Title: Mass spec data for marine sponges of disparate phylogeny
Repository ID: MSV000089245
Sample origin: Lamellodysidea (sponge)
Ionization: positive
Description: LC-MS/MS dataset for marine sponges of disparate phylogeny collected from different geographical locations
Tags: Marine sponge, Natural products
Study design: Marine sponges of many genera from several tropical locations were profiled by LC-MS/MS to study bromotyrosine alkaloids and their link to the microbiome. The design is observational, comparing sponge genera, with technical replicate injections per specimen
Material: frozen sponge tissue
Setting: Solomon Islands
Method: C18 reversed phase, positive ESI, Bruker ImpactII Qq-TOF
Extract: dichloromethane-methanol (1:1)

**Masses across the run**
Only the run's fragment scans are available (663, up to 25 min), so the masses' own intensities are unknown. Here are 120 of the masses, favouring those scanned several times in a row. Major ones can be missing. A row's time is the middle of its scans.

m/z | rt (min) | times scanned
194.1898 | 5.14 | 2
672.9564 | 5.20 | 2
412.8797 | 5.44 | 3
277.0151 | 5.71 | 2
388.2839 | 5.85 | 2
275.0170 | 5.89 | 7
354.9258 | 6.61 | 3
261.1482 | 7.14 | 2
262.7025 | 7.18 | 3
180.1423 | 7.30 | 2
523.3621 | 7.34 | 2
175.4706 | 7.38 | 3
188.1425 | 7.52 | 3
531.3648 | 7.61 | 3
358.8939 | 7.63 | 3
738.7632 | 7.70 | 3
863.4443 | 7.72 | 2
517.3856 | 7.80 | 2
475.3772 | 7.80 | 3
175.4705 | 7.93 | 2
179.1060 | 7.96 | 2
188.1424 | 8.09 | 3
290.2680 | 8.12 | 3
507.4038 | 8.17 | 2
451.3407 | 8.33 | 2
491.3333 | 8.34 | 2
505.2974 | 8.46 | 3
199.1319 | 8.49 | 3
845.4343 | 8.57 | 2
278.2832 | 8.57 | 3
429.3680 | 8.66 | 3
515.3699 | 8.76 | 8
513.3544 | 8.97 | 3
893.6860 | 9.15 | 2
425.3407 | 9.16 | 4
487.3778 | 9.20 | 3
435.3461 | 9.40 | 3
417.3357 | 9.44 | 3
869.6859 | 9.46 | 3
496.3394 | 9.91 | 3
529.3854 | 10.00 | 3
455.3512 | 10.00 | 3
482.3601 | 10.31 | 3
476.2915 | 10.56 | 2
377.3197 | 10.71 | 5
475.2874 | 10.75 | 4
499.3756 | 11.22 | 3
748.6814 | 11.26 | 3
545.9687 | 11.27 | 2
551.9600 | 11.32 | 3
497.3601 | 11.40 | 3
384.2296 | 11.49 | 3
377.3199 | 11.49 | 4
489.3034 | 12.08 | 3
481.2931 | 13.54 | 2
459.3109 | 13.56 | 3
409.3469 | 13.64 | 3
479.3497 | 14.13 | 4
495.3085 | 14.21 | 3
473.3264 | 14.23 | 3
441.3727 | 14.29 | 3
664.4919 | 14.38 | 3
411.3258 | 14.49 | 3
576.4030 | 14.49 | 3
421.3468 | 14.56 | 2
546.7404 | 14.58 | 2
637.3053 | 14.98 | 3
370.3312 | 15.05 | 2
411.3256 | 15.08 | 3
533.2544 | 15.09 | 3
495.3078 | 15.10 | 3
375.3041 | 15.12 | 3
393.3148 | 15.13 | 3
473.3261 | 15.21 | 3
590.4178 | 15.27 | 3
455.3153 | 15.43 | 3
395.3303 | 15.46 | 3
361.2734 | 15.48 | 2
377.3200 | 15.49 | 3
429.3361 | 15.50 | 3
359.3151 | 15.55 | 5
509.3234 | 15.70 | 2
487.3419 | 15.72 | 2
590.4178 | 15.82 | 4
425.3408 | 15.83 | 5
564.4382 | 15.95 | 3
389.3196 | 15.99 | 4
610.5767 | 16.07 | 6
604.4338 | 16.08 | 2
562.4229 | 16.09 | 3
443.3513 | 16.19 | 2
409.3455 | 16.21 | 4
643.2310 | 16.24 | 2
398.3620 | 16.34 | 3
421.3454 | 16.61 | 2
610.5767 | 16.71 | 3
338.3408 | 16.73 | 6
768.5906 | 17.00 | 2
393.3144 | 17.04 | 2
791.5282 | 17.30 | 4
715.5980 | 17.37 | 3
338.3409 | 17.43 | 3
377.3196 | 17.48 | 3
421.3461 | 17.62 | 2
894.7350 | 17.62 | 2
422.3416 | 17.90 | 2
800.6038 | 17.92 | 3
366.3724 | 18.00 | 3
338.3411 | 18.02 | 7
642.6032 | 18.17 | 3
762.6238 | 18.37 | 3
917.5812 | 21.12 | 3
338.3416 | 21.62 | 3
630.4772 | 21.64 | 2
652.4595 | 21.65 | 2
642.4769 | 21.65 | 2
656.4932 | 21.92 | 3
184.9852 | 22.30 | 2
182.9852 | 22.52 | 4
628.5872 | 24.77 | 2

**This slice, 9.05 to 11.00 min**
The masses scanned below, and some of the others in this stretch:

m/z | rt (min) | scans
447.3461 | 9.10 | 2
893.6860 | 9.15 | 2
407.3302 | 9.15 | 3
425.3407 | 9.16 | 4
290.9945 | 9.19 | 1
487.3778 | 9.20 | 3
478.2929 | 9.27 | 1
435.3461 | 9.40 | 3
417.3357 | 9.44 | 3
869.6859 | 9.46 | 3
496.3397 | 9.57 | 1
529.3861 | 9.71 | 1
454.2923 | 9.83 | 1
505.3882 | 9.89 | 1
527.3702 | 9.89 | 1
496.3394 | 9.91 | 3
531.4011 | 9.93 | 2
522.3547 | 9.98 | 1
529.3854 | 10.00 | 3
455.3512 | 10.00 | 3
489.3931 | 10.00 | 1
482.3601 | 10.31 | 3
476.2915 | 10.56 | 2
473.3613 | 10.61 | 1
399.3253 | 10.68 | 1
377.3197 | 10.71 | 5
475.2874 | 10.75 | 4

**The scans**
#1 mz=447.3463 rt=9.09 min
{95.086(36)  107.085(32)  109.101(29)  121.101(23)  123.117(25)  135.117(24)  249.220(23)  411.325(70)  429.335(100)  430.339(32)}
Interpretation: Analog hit: cholestan-6-oxo-3,5-diol (LMST01010126) | CC(C)CCCC(C)C1CCC2C3CC(=O)C4(O)CC(O)CCC4(C)C3CCC12C | [M+H-H2O]+ | delta +46.0055 | +CH2O2. Ion formula C28H47O4+. Treat the relationship as a lead only.
Assigned peaks:
  429.335 C28H45O3+ loss of H2O
  411.325 C28H43O2+ loss of 2 H2O
  135.117 C10H15+
  123.117 C9H15+
  121.101 C9H13+
  109.101 C8H13+
  107.085 C8H11+
  95.086 C7H11+

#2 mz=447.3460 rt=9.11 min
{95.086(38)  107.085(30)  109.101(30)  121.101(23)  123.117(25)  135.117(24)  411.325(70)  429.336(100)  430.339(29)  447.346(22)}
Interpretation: Ion formula C28H47O4+; adduct and structure open. Class: Steroids and steroid derivatives.
Assigned peaks:
  447.346 C28H47O4+ (precursor)
  429.336 C28H45O3+ loss of H2O
  411.325 C28H43O2+ loss of 2 H2O
  135.117 C10H15+
  123.117 C9H15+
  121.101 C9H13+
  109.101 C8H13+
  107.085 C8H11+
  95.086 C7H11+

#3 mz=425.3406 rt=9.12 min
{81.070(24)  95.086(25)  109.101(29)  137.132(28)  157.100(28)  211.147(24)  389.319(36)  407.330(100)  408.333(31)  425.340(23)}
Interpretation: Ion formula C29H45O2+; adduct and structure open. Class: Steroids and steroid derivatives.
Assigned peaks:
  425.340 C29H45O2+ (precursor)
  407.330 C29H43O+ loss of H2O
  389.319 C29H41+ loss of 2 H2O
  211.147 C16H19+
  157.100 C12H13+
  137.132 C10H17+
  109.101 C8H13+
  95.086 C7H11+
  81.070 C6H9+

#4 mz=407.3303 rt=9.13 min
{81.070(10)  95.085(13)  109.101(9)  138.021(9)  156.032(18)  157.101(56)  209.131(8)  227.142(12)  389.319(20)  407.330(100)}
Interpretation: Ion formula probably C29H43O+.
Assigned peaks:
  407.330 C29H43O+ (precursor)
  389.319 C29H41+ loss of H2O
  227.142 C16H19O+
  209.131 C16H17+
  157.101 C12H13+
  109.101 C8H13+
  95.085 C7H11+
  81.070 C6H9+

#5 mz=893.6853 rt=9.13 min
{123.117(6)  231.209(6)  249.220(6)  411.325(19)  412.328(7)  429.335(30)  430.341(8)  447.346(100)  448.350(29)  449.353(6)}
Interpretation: Ion formula C56H93O8+; adduct and structure open. Class: Steroids and steroid derivatives.
Assigned peaks:
  447.346 C28H47O4+
  429.335 C28H45O3+
  411.325 C28H43O2+
  249.220 C17H29O+
  231.209 C17H27+
  123.117 C9H15+

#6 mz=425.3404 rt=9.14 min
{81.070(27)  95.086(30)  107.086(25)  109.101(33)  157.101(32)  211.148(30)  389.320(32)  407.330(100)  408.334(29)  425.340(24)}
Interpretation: Ion formula C29H45O2+; adduct and structure open. Class: Steroids and steroid derivatives.
Assigned peaks:
  425.340 C29H45O2+ (precursor)
  407.330 C29H43O+ loss of H2O
  389.320 C29H41+ loss of 2 H2O
  211.148 C16H19+
  157.101 C12H13+
  109.101 C8H13+
  107.086 C8H11+
  95.086 C7H11+
  81.070 C6H9+

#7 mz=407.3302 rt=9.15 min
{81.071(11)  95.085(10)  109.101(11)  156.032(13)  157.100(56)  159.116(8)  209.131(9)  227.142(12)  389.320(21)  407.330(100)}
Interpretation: Ion formula probably C29H43O+.
Assigned peaks:
  407.330 C29H43O+ (precursor)
  389.320 C29H41+ loss of H2O
  227.142 C16H19O+
  159.116 C12H15+
  157.100 C12H13+
  109.101 C8H13+
  95.085 C7H11+
  81.071 C6H9+

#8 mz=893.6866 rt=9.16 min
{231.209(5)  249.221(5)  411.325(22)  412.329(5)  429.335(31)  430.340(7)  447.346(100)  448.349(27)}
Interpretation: Ion formula C56H93O8+; adduct and structure open. Class: Steroids and steroid derivatives.
Assigned peaks:
  447.346 C28H47O4+
  429.335 C28H45O3+
  411.325 C28H43O2+
  249.221 C17H29O+
  231.209 C17H27+

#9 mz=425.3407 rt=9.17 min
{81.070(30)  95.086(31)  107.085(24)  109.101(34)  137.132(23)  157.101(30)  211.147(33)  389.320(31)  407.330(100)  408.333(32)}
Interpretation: Ion formula C29H45O2+; adduct and structure open. Class: Steroids and steroid derivatives.
Assigned peaks:
  407.330 C29H43O+ loss of H2O
  389.320 C29H41+ loss of 2 H2O
  211.147 C16H19+
  157.101 C12H13+
  137.132 C10H17+
  109.101 C8H13+
  107.085 C8H11+
  95.086 C7H11+
  81.070 C6H9+

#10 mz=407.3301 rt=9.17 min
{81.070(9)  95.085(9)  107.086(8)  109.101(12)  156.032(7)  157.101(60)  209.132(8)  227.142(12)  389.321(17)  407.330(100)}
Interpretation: Ion formula probably C29H43O+.
Assigned peaks:
  407.330 C29H43O+ (precursor)
  389.321 C29H41+ loss of H2O
  227.142 C16H19O+
  209.132 C16H17+
  157.101 C12H13+
  109.101 C8H13+
  107.086 C8H11+
  95.085 C7H11+
  81.070 C6H9+

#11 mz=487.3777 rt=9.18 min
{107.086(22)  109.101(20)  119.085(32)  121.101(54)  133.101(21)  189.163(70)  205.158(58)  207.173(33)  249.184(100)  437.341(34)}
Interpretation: Ion formula C31H51O4+; adduct and structure open.
Assigned peaks:
  437.341 C30H45O2+
  249.184 C16H25O2+
  207.173 C14H23O+
  205.158 C14H21O+
  189.163 C14H21+
  133.101 C10H13+
  121.101 C9H13+
  119.085 C9H11+
  109.101 C8H13+
  107.086 C8H11+

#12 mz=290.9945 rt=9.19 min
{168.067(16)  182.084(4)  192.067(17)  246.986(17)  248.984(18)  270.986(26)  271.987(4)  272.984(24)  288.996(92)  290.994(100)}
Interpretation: Mass differences fit H2O to 272.984, C2H2O to 248.984. No confident formula. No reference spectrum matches.

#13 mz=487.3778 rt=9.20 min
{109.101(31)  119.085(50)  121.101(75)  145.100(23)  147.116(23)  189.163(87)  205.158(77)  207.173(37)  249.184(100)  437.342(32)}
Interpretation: Ion formula C31H51O4+; adduct and structure open. Class: Prenol lipids.
Assigned peaks:
  437.342 C30H45O2+
  249.184 C16H25O2+
  207.173 C14H23O+
  205.158 C14H21O+
  189.163 C14H21+
  147.116 C11H15+
  145.100 C11H13+
  121.101 C9H13+
  119.085 C9H11+
  109.101 C8H13+

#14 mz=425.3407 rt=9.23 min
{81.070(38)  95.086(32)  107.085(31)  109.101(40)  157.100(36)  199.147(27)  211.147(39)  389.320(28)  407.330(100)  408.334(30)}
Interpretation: Ion formula C29H45O2+; adduct and structure open. Class: Steroids and steroid derivatives.
Assigned peaks:
  407.330 C29H43O+ loss of H2O
  389.320 C29H41+ loss of 2 H2O
  211.147 C16H19+
  199.147 C15H19+
  157.100 C12H13+
  109.101 C8H13+
  107.085 C8H11+
  95.086 C7H11+
  81.070 C6H9+

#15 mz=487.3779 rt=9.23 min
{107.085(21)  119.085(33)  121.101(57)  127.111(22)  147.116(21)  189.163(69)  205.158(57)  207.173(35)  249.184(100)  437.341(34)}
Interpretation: Ion formula C31H51O4+; adduct and structure open. Class: Prenol lipids.
Assigned peaks:
  437.341 C30H45O2+
  249.184 C16H25O2+
  207.173 C14H23O+
  205.158 C14H21O+
  189.163 C14H21+
  147.116 C11H15+
  127.111 C8H15O+
  121.101 C9H13+
  119.085 C9H11+
  107.085 C8H11+

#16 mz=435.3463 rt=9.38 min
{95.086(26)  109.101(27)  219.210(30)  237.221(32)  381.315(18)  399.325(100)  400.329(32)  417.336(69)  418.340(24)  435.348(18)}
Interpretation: Ion C27H47O4+, likely [M+H]+ of C27H46O4; structure open.
Assigned peaks:
  435.348 C27H47O4+ (precursor)
  417.336 C27H45O3+ loss of H2O
  399.325 C27H43O2+ loss of 2 H2O
  381.315 C27H41O+ loss of 3 H2O
  237.221 C16H29O+
  219.210 C16H27+
  109.101 C8H13+
  95.086 C7H11+

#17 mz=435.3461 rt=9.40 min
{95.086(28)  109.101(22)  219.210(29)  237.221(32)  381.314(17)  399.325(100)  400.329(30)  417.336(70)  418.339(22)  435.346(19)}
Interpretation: Ion formula C27H47O4+; adduct and structure open.
Assigned peaks:
  435.346 C27H47O4+ (precursor)
  417.336 C27H45O3+ loss of H2O
  399.325 C27H43O2+ loss of 2 H2O
  381.314 C27H41O+ loss of 3 H2O
  237.221 C16H29O+
  219.210 C16H27+
  109.101 C8H13+
  95.086 C7H11+

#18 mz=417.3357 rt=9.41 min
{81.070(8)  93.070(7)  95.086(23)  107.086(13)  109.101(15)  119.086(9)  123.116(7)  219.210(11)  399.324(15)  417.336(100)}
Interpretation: Elutes with scan 16, and together they fit one molecule, C27H46O4, as [M+H]+ there and [M+H-H2O]+ here. That would make the ion C27H45O3+.
Assigned peaks:
  417.336 C27H45O3+ (precursor)
  399.324 C27H43O2+ loss of H2O
  219.210 C16H27+
  123.116 C9H15+
  119.086 C9H11+
  109.101 C8H13+
  107.086 C8H11+
  95.086 C7H11+
  93.070 C7H9+
  81.070 C6H9+

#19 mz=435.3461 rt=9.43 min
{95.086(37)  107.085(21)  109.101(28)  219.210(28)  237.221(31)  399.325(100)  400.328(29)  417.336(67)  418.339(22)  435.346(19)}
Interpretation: Ion formula C27H47O4+; adduct and structure open.
Assigned peaks:
  435.346 C27H47O4+ (precursor)
  417.336 C27H45O3+ loss of H2O
  399.325 C27H43O2+ loss of 2 H2O
  237.221 C16H29O+
  219.210 C16H27+
  109.101 C8H13+
  107.085 C8H11+
  95.086 C7H11+

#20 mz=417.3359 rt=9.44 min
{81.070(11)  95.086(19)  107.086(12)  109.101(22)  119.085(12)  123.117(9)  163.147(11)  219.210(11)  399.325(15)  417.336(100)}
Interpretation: Elutes with scan 16, and the two masses fit one molecule, C27H46O4, as [M+H]+ there and [M+H-H2O]+ here. So this ion is probably C27H45O3+.
Assigned peaks:
  417.336 C27H45O3+ (precursor)
  399.325 C27H43O2+ loss of H2O
  219.210 C16H27+
  123.117 C9H15+
  119.085 C9H11+
  109.101 C8H13+
  107.086 C8H11+
  95.086 C7H11+
  81.070 C6H9+

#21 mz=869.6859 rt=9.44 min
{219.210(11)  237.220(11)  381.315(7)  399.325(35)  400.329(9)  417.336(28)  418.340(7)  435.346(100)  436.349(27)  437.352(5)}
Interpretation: Elutes with scan 16, and together they fit one molecule, C27H46O4, as [M+H]+ there and [2M+H]+ here. The ion is then C54H93O8+.
Assigned peaks:
  435.346 C27H47O4+
  417.336 C27H45O3+
  399.325 C27H43O2+
  381.315 C27H41O+
  237.220 C16H29O+
  219.210 C16H27+

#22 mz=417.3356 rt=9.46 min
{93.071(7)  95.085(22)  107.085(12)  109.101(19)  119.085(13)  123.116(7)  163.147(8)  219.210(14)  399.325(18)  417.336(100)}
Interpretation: Appears at about the same time as scan 16, and the two masses fit one molecule, C27H46O4, as [M+H]+ there and [M+H-H2O]+ here. That would make the ion C27H45O3+.
Assigned peaks:
  417.336 C27H45O3+ (precursor)
  399.325 C27H43O2+ loss of H2O
  219.210 C16H27+
  163.147 C12H19+
  123.116 C9H15+
  119.085 C9H11+
  109.101 C8H13+
  107.085 C8H11+
  95.085 C7H11+
  93.071 C7H9+

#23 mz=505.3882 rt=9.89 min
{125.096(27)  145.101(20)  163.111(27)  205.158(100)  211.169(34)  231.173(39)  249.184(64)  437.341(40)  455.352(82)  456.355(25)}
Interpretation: Ion C31H53O5+, likely [M+H]+ of C31H52O5; structure open.
Assigned peaks:
  455.352 C30H47O3+
  437.341 C30H45O2+
  249.184 C16H25O2+
  231.173 C16H23O+
  211.169 C13H23O2+
  205.158 C14H21O+
  163.111 C11H15O+
  145.101 C11H13+
  125.096 C8H13O+

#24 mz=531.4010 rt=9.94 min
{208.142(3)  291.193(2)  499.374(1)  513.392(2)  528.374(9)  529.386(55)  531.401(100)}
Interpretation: No confident formula. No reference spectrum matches.

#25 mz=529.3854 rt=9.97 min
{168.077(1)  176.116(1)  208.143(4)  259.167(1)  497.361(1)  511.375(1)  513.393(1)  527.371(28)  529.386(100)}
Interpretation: Ion formula probably C31H54NaO5+.

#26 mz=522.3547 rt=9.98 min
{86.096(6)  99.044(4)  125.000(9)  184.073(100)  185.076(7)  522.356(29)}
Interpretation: Ion formula C26H53NO7P+; adduct and structure open. Class: Glycerophospholipids.
Assigned peaks:
  522.356 C26H53NO7P+ (precursor)
  184.073 C5H15NO4P+
  125.000 C2H6O4P+
  99.044 C5H7O2+
  86.096 C5H12N+

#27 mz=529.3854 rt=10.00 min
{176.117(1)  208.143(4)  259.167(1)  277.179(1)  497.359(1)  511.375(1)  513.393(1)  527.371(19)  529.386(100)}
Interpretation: Ion formula probably C31H54NaO5+.

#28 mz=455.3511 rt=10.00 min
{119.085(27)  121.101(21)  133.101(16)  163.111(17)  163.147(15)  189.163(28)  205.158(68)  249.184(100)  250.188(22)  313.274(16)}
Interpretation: Ion formula C30H47O3+; adduct and structure open.
Assigned peaks:
  313.274 C19H37O3+
  249.184 C16H25O2+
  205.158 C14H21O+
  189.163 C14H21+
  163.147 C12H19+
  163.111 C11H15O+
  133.101 C10H13+
  121.101 C9H13+
  119.085 C9H11+

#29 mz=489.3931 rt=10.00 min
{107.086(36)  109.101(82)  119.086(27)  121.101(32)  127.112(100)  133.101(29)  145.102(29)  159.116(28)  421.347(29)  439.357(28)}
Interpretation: Ion formula probably C31H53O4+.
Assigned peaks:
  439.357 C30H47O2+
  421.347 C30H45O+
  159.116 C12H15+
  145.102 C11H13+
  133.101 C10H13+
  127.112 C8H15O+
  121.101 C9H13+
  119.086 C9H11+
  109.101 C8H13+
  107.086 C8H11+

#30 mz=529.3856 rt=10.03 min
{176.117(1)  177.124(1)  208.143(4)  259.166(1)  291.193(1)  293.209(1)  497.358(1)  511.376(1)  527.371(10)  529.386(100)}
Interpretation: Ion formula probably C31H54NaO5+.

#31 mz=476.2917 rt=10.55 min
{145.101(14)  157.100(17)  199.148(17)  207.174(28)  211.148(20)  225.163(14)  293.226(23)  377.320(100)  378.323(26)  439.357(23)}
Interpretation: Small ions: 157.100 C12H13+, 145.101 C11H13+. No confident formula. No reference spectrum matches.

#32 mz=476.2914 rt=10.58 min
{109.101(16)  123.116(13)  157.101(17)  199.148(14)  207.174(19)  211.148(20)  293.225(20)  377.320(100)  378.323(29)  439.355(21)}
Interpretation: Small ions: 157.101 C12H13+, 123.116 C9H15+, 109.101 C8H13+. No confident formula. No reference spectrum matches.

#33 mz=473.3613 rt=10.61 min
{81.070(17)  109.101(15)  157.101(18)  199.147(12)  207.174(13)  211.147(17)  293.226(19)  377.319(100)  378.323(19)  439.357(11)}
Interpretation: Ion C30H49O4+, likely [M+H]+ of C30H48O4; structure open. Class: Steroids and steroid derivatives.
Assigned peaks:
  377.319 C28H41+
  211.147 C16H19+
  207.174 C14H23O+
  199.147 C15H19+
  157.101 C12H13+
  109.101 C8H13+
  81.070 C6H9+

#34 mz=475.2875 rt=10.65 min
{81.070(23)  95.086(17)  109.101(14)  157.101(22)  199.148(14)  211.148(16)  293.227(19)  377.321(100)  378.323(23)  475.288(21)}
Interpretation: Candidate ion formulas, none certain: C28H43O4S+ 0.82. Under C28H43O4S+: peaks explained: 377.321 C28H41+, 293.227 C22H29+, 211.148 C16H19+, 199.148 C15H19+, 157.101 C12H13+, 109.101 C8H13+, 95.086 C7H11+, 81.070 C6H9+. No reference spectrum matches.

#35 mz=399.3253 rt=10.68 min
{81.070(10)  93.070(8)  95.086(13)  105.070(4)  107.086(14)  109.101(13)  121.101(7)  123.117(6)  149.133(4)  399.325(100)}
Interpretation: Ion formula C27H43O2+; adduct and structure open.
Assigned peaks:
  399.325 C27H43O2+ (precursor)
  149.133 C11H17+
  123.117 C9H15+
  121.101 C9H13+
  109.101 C8H13+
  107.086 C8H11+
  105.070 C8H9+
  95.086 C7H11+
  93.070 C7H9+
  81.070 C6H9+

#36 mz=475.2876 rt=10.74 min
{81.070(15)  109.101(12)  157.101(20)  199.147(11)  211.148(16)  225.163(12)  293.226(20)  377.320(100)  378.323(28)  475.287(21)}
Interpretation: Small ions: 157.101 C12H13+, 109.101 C8H13+, 81.070 C6H9+. Candidate ion formulas, none certain: C28H43O4S+ 0.29. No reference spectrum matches.

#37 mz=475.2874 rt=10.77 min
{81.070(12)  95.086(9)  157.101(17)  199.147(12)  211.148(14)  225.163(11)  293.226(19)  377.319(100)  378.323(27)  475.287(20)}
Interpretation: Candidate ion formulas, none certain: C28H43O4S+ 0.82. Under C28H43O4S+: fragment formulas: 377.319 C28H41+, 293.226 C22H29+, 225.163 C17H21+, 211.148 C16H19+, 199.147 C15H19+, 157.101 C12H13+, 95.086 C7H11+, 81.070 C6H9+. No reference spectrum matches.

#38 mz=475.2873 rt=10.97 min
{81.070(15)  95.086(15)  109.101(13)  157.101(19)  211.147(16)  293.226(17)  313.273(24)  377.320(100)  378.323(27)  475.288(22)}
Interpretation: Small ions: 157.101 C12H13+, 109.101 C8H13+, 95.086 C7H11+, 81.070 C6H9+. Candidate ion formulas, none certain: C28H43O4S+ 0.31. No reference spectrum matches.

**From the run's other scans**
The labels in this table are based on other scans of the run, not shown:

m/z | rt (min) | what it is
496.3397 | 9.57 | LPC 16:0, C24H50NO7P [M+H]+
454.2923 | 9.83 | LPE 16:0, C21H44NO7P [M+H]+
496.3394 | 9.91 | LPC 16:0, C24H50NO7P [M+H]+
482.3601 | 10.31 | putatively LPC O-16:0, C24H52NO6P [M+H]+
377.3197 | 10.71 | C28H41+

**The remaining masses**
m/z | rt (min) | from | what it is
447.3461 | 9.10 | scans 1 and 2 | C28H47O4+
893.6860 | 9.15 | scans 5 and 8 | C56H93O8+
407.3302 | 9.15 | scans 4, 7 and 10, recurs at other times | tentatively C29H43O+ (perhaps background, or a peak's tail)
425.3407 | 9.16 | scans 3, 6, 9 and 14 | C29H45O2+
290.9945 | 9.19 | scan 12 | unassigned
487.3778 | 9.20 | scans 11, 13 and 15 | C31H51O4+
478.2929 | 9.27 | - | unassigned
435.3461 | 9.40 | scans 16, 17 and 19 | probably C27H46O4 [M+H]+
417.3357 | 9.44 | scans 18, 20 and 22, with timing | probably [M+H-H2O]+ of the molecule that gives 435.3461 (C27H46O4)
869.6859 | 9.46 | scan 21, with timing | probably [2M+H]+ of the molecule that gives 435.3461 (C27H46O4)
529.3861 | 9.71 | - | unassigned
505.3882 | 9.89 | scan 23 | probably C31H52O5 [M+H]+
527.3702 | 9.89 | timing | probably [M+Na]+ of the molecule that gives 505.3882 (C31H52O5)
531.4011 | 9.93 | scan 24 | unassigned
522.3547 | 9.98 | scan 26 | C26H53NO7P+
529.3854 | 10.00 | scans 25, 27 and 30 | tentatively C31H54NaO5+
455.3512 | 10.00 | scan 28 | C30H47O3+
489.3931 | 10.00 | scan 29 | tentatively C31H53O4+
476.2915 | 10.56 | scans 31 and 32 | unassigned
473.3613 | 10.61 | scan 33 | probably C30H48O4 [M+H]+
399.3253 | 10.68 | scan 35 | C27H43O2+
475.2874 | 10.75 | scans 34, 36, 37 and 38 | unassigned

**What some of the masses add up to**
- At 9.40 min, 3 masses probably come from one molecule, C27H46O4: 435.3461 [M+H]+, 417.3357 [M+H-H2O]+ and 869.6859 [2M+H]+.
- At 9.89 min, 2 masses probably come from one molecule, C31H52O5: 505.3882 [M+H]+ and 527.3702 [M+Na]+.